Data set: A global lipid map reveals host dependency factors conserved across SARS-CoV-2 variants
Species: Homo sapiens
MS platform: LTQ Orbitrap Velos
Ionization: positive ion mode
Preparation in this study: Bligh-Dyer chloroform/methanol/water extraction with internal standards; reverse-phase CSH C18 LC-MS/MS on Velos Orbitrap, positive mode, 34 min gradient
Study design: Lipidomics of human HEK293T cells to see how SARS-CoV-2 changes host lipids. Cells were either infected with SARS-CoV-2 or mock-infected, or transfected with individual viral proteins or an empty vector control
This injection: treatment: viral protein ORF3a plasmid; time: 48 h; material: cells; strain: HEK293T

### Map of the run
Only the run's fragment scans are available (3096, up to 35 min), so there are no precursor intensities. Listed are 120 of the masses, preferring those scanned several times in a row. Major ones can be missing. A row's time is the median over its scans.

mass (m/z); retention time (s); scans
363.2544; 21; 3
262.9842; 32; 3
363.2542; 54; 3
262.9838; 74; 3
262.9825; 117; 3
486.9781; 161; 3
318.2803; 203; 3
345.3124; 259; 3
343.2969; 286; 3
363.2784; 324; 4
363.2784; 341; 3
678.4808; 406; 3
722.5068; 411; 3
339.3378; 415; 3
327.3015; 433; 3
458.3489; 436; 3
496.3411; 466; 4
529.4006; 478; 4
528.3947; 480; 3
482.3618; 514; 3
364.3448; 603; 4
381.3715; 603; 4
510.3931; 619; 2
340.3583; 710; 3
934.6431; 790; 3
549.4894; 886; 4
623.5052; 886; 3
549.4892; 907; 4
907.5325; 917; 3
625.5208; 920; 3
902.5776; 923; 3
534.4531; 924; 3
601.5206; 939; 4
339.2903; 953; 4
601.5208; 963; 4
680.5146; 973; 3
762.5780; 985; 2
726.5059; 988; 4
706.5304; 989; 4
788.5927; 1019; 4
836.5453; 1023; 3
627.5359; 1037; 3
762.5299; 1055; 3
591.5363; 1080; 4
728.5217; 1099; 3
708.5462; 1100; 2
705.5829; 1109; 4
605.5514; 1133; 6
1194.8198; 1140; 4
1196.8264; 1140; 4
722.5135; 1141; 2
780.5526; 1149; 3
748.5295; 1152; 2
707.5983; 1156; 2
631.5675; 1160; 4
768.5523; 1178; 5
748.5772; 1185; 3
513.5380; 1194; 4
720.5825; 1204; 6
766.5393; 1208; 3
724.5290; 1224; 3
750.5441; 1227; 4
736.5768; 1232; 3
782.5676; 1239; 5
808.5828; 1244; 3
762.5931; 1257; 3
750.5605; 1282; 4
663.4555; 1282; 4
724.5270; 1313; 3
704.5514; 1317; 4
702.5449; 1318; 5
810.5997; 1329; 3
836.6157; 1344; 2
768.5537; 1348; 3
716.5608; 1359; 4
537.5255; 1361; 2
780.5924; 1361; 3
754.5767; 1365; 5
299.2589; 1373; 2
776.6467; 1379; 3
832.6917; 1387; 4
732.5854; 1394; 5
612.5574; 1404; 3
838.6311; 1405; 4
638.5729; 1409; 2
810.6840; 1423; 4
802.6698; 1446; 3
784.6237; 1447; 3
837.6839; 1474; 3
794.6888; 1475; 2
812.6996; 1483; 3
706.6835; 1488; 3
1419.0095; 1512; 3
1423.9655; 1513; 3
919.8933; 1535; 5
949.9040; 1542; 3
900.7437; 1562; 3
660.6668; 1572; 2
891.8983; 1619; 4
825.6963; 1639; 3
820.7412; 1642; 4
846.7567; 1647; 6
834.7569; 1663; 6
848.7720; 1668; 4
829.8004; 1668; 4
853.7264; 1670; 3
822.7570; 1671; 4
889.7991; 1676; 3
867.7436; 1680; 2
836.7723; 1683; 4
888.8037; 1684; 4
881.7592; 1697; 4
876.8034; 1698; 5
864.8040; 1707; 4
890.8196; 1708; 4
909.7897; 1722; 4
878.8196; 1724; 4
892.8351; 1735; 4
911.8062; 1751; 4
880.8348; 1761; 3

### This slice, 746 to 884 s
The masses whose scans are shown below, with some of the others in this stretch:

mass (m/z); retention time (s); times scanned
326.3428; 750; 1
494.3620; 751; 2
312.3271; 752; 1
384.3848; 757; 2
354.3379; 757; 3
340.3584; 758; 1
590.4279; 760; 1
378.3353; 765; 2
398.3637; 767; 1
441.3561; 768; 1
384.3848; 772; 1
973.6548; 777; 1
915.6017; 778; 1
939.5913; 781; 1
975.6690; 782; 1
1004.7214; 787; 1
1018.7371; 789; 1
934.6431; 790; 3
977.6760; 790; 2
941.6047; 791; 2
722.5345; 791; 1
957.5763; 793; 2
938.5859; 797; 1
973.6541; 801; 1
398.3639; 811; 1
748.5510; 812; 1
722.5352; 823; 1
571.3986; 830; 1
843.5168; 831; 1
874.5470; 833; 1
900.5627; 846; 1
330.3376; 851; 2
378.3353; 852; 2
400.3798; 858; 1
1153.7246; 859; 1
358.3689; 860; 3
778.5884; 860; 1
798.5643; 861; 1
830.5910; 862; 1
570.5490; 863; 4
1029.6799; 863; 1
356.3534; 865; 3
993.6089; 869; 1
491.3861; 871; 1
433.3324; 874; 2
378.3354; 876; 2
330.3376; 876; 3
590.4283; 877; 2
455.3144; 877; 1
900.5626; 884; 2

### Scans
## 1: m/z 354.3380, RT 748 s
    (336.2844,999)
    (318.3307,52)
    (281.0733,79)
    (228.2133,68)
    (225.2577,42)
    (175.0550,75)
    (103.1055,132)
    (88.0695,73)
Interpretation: Ion formula probably C22H44NO2+. This scan alone may not settle the call. Much of the strong signal is not assigned to this ion.

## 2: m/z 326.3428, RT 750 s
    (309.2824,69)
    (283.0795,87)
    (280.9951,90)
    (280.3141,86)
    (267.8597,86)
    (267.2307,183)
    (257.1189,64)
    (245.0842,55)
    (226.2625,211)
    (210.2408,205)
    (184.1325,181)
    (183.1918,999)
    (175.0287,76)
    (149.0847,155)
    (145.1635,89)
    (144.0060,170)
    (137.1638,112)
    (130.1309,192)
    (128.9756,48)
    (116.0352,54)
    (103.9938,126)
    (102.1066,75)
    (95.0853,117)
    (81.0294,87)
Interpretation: Ion formula probably C21H44NO+. This scan alone may not settle the call. Much of the strong signal is not assigned to this ion.

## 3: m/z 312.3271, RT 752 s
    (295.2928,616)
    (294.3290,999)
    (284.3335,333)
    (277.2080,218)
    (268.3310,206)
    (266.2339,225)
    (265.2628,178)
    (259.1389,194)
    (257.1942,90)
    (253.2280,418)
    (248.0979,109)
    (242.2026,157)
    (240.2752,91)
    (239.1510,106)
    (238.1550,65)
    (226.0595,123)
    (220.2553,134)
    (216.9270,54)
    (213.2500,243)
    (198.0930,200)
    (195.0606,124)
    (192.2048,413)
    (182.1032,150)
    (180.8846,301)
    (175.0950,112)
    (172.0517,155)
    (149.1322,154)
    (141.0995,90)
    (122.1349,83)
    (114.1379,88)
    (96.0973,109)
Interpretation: Ion formula probably C20H42NO+. This scan alone may not settle the call. Much of the strong signal is not assigned to this ion.

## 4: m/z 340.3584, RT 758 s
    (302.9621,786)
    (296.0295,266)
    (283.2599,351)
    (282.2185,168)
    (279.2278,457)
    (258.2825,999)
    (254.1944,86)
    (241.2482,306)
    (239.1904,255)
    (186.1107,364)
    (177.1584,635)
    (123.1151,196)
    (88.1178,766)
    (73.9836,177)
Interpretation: Ion formula probably C22H46NO+. This scan alone may not settle the call. Much of the strong signal is not assigned to this ion.

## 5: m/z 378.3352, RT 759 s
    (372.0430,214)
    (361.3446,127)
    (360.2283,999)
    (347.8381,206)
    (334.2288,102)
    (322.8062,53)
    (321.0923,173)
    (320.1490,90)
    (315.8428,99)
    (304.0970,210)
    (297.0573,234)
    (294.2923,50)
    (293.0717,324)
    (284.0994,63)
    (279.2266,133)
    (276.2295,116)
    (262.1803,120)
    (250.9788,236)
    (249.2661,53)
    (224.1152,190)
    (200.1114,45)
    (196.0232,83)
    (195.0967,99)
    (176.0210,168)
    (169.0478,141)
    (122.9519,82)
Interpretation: Ion formula probably C22H45NNaO2+. This ion alone may not settle the call. Much of the strong signal is not assigned to this ion.

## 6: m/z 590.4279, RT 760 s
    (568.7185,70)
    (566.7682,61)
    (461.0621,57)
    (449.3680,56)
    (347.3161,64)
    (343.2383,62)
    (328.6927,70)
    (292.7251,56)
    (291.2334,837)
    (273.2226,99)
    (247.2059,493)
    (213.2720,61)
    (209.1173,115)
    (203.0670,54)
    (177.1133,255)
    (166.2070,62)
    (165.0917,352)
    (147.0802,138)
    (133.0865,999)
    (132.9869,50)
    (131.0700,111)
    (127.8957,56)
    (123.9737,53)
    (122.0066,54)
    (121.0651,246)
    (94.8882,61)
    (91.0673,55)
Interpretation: Tentatively CCCCCCCCCc1ccc(OCCOCCOCCOCCOCCOCCOCCOCCO)cc1 or a related isomer (C31H56O9, [M+NH4]+). Estimated probability 0.52.
Possible structures for C31H56O9 [M+NH4]+ (probability): CCCCCCCCCc1ccc(OCCOCCOCCOCCOCCOCCOCCOCCO)cc1: 0.33 | CCC(C)CCC(CC)c1ccc(OCCOCCOCCOCCOCCOCCOCCOCCO)cc1: 0.04 | CCCCCCC(C)(C)c1ccc(OCCOCCOCCOCCOCCOCCOCCOCCO)cc1: 0.04 | CCCCC(CCCC)c1ccc(OCCOCCOCCOCCOCCOCCOCCOCCO)cc1: 0.03 | not listed: 0.56
Peaks: 347.3161 C20H43O4+ | 291.2334 C19H31O2+ | 273.2226 C19H29O+ | 247.2059 C17H27O+ | 209.1173 C12H17O3+ | 165.0917 C10H13O2+ | 147.0802 C10H11O+ | 131.0700 C6H11O3+ | 121.0651 C8H9O+

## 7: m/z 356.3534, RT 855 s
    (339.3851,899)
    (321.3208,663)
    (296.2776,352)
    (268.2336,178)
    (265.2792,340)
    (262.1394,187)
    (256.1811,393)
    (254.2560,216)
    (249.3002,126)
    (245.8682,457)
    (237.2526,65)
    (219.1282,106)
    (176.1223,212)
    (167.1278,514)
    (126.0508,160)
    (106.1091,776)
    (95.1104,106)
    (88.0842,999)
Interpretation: Ion formula probably C22H46NO2+. Much of the strong signal is not assigned to this ion.

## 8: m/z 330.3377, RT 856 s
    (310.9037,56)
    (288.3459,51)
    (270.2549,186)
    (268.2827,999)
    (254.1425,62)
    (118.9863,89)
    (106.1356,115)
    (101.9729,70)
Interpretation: Ion formula probably C20H44NO2+. Much of the strong signal is not assigned to this ion.

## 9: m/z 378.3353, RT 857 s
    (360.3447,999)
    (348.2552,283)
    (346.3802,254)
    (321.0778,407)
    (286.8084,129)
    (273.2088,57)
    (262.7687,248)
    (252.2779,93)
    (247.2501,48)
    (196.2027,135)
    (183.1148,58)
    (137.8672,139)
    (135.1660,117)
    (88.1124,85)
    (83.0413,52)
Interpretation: Composition C22H45NNaO2+; not identified further. This ion alone may not settle the call. Much of the strong signal is not assigned to this ion.

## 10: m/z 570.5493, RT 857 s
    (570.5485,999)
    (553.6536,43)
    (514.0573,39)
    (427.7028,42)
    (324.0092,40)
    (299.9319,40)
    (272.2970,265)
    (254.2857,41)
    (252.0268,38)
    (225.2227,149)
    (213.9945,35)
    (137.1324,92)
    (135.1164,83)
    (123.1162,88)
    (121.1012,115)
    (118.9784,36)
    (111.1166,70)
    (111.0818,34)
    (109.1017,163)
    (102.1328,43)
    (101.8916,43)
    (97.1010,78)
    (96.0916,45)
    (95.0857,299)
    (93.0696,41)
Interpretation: Fragments with one fitting formula: 137.1324 C10H17+, 121.1012 C9H13+, 109.1017 C8H13+, 97.1010 C7H13+, 95.0857 C7H11+.

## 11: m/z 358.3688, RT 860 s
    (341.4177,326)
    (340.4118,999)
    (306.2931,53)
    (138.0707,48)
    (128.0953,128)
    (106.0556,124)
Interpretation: Composition C22H48NO2+; not identified further. This scan alone may not settle the call.

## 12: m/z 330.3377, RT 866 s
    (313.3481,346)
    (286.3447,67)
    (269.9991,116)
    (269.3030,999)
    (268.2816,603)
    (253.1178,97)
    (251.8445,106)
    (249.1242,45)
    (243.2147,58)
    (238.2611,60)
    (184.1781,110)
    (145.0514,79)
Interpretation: Ion formula probably C20H44NO2+. Much of the strong signal is not assigned to this ion.

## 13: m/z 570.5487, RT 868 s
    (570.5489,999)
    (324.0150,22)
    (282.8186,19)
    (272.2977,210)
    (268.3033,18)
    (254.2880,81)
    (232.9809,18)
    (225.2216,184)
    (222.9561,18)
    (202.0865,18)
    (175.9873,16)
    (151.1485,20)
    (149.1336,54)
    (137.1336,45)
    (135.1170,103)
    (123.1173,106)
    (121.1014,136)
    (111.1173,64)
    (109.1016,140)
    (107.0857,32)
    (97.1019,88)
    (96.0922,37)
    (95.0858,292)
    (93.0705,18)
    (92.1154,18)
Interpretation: Fragments with one fitting formula: 151.1485 C11H19+, 135.1170 C10H15+, 123.1173 C9H15+, 121.1014 C9H13+, 111.1173 C8H15+, 109.1016 C8H13+, 107.0857 C8H11+, 97.1019 C7H13+, 95.0858 C7H11+, 93.0705 C7H9+.

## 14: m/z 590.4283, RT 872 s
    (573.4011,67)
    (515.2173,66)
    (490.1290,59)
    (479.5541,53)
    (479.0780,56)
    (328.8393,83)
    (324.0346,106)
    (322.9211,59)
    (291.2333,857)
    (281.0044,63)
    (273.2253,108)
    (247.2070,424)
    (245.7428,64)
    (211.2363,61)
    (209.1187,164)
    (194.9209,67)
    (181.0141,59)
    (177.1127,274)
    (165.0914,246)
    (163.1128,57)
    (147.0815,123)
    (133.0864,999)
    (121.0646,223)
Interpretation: Tentatively CCCCCCCCCc1ccc(OCCOCCOCCOCCOCCOCCOCCOCCO)cc1 or a related isomer (C31H56O9, [M+NH4]+). Estimated probability 0.52.
Possible structures for C31H56O9 [M+NH4]+ (probability): CCCCCCCCCc1ccc(OCCOCCOCCOCCOCCOCCOCCOCCO)cc1: 0.33 | CCC(C)CCC(CC)c1ccc(OCCOCCOCCOCCOCCOCCOCCOCCO)cc1: 0.04 | CCCCCCC(C)(C)c1ccc(OCCOCCOCCOCCOCCOCCOCCOCCO)cc1: 0.04 | CCCCC(CCCC)c1ccc(OCCOCCOCCOCCOCCOCCOCCOCCO)cc1: 0.03 | not listed: 0.56
Peaks: 573.4011 C31H57O9+ loss of NH3 | 291.2333 C19H31O2+ | 247.2070 C17H27O+ | 209.1187 C12H17O3+ | 181.0141 C8H5O5+ | 165.0914 C10H13O2+ | 163.1128 C11H15O+ | 147.0815 C10H11O+ | 121.0646 C8H9O+

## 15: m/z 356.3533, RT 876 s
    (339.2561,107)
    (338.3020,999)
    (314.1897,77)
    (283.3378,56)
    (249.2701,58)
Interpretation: Composition C22H46NO2+; not identified further. Much of the strong signal is not assigned to this ion.

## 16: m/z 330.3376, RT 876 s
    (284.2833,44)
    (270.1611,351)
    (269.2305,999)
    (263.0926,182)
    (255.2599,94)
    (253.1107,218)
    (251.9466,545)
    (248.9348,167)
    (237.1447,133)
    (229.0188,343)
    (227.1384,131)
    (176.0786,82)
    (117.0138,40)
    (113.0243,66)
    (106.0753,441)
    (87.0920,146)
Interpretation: Ion formula probably C20H44NO2+. Much of the strong signal is not assigned to this ion.

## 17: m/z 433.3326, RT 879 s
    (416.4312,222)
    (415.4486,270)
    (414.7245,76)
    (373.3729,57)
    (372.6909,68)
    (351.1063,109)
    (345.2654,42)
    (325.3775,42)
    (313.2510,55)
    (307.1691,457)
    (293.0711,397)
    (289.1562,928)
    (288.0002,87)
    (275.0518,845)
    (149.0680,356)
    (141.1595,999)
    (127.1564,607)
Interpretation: Composition C27H45O4+; not identified further. This scan alone may not settle the call. Much of the strong signal is not assigned to this ion.

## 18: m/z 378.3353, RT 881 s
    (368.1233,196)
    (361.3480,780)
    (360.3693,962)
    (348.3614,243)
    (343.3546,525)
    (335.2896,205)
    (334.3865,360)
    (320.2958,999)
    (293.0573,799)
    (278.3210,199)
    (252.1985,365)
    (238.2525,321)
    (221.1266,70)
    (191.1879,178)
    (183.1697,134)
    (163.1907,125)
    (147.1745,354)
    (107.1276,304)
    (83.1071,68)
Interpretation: Ion formula probably C22H45NNaO2+. This ion alone may not settle the call. Much of the strong signal is not assigned to this ion.

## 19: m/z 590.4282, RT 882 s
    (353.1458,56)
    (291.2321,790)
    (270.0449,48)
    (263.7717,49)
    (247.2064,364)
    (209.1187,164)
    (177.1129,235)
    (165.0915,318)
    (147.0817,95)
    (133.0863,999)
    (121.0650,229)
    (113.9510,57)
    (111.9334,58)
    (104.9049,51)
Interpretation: Tentatively CCCCCCCCCc1ccc(OCCOCCOCCOCCOCCOCCOCCOCCO)cc1 or a related isomer (C31H56O9, [M+NH4]+). Estimated probability 0.52.
Possible structures for C31H56O9 [M+NH4]+ (probability): CCCCCCCCCc1ccc(OCCOCCOCCOCCOCCOCCOCCOCCO)cc1: 0.34 | CCC(C)CCC(CC)c1ccc(OCCOCCOCCOCCOCCOCCOCCOCCO)cc1: 0.04 | CCCCCCC(C)(C)c1ccc(OCCOCCOCCOCCOCCOCCOCCOCCO)cc1: 0.04 | CCCCC(CCCC)c1ccc(OCCOCCOCCOCCOCCOCCOCCOCCO)cc1: 0.03 | not listed: 0.55
Peaks: 291.2321 C19H31O2+ | 247.2064 C17H27O+ | 209.1187 C12H17O3+ | 165.0915 C10H13O2+ | 147.0817 C10H11O+ | 121.0650 C8H9O+

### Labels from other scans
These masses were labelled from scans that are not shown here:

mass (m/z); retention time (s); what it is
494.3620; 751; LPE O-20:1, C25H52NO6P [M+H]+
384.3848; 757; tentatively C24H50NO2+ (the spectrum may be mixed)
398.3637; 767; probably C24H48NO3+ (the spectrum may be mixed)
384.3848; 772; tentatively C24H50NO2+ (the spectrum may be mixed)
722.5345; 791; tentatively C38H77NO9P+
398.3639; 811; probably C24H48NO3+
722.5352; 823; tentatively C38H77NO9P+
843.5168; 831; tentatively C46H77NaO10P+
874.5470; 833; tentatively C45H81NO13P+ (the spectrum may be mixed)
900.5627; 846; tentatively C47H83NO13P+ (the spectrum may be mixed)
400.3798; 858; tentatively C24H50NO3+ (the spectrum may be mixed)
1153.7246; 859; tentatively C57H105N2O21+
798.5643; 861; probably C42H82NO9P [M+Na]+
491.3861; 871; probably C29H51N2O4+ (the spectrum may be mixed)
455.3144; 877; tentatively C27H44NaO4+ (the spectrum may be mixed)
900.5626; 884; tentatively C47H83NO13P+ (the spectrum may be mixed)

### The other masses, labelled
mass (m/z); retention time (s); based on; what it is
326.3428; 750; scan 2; tentatively C21H44NO+ (the spectrum may be mixed)
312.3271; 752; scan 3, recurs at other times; tentatively C20H42NO+ (the spectrum may be mixed) (perhaps background, or a peak's tail)
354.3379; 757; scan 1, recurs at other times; tentatively C22H44NO2+ (the spectrum may be mixed) (perhaps background, or a peak's tail)
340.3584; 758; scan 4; tentatively C22H46NO+ (the spectrum may be mixed)
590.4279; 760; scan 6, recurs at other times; tentatively CCCCCCCCCc1ccc(OCCOCCOCCOCCOCCOCCOCCOCCO)cc1 or an isomer, C31H56O9 [M+NH4]+, usually a lab contaminant (perhaps background, or a peak's tail)
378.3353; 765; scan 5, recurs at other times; tentatively C22H45NNaO2+ (the spectrum may be mixed) (perhaps background, or a peak's tail)
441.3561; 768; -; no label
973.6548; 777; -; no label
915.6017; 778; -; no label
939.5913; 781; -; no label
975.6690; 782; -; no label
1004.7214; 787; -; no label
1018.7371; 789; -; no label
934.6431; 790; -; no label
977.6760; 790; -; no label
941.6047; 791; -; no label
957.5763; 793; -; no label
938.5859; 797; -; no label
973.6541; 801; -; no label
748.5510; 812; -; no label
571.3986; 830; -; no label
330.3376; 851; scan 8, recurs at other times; tentatively C20H44NO2+ (the spectrum may be mixed) (perhaps background, or a peak's tail)
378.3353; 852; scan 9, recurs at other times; probably C22H45NNaO2+ (the spectrum may be mixed) (perhaps background, or a peak's tail)
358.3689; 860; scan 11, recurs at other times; probably C22H48NO2+ (perhaps background, or a peak's tail)
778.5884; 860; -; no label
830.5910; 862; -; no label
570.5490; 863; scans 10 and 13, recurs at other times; no label (perhaps background, or a peak's tail)
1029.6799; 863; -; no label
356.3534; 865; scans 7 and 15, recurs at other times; tentatively C22H46NO2+ (the spectrum may be mixed) (perhaps background, or a peak's tail)
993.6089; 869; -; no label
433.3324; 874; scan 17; probably C27H45O4+ (the spectrum may be mixed)
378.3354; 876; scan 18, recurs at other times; tentatively C22H45NNaO2+ (the spectrum may be mixed) (perhaps background, or a peak's tail)
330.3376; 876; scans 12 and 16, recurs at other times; tentatively C20H44NO2+ (the spectrum may be mixed) (perhaps background, or a peak's tail)
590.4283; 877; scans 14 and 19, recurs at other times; tentatively CCCCCCCCCc1ccc(OCCOCCOCCOCCOCCOCCOCCOCCO)cc1 or an isomer, C31H56O9 [M+NH4]+, usually a lab contaminant (perhaps background, or a peak's tail)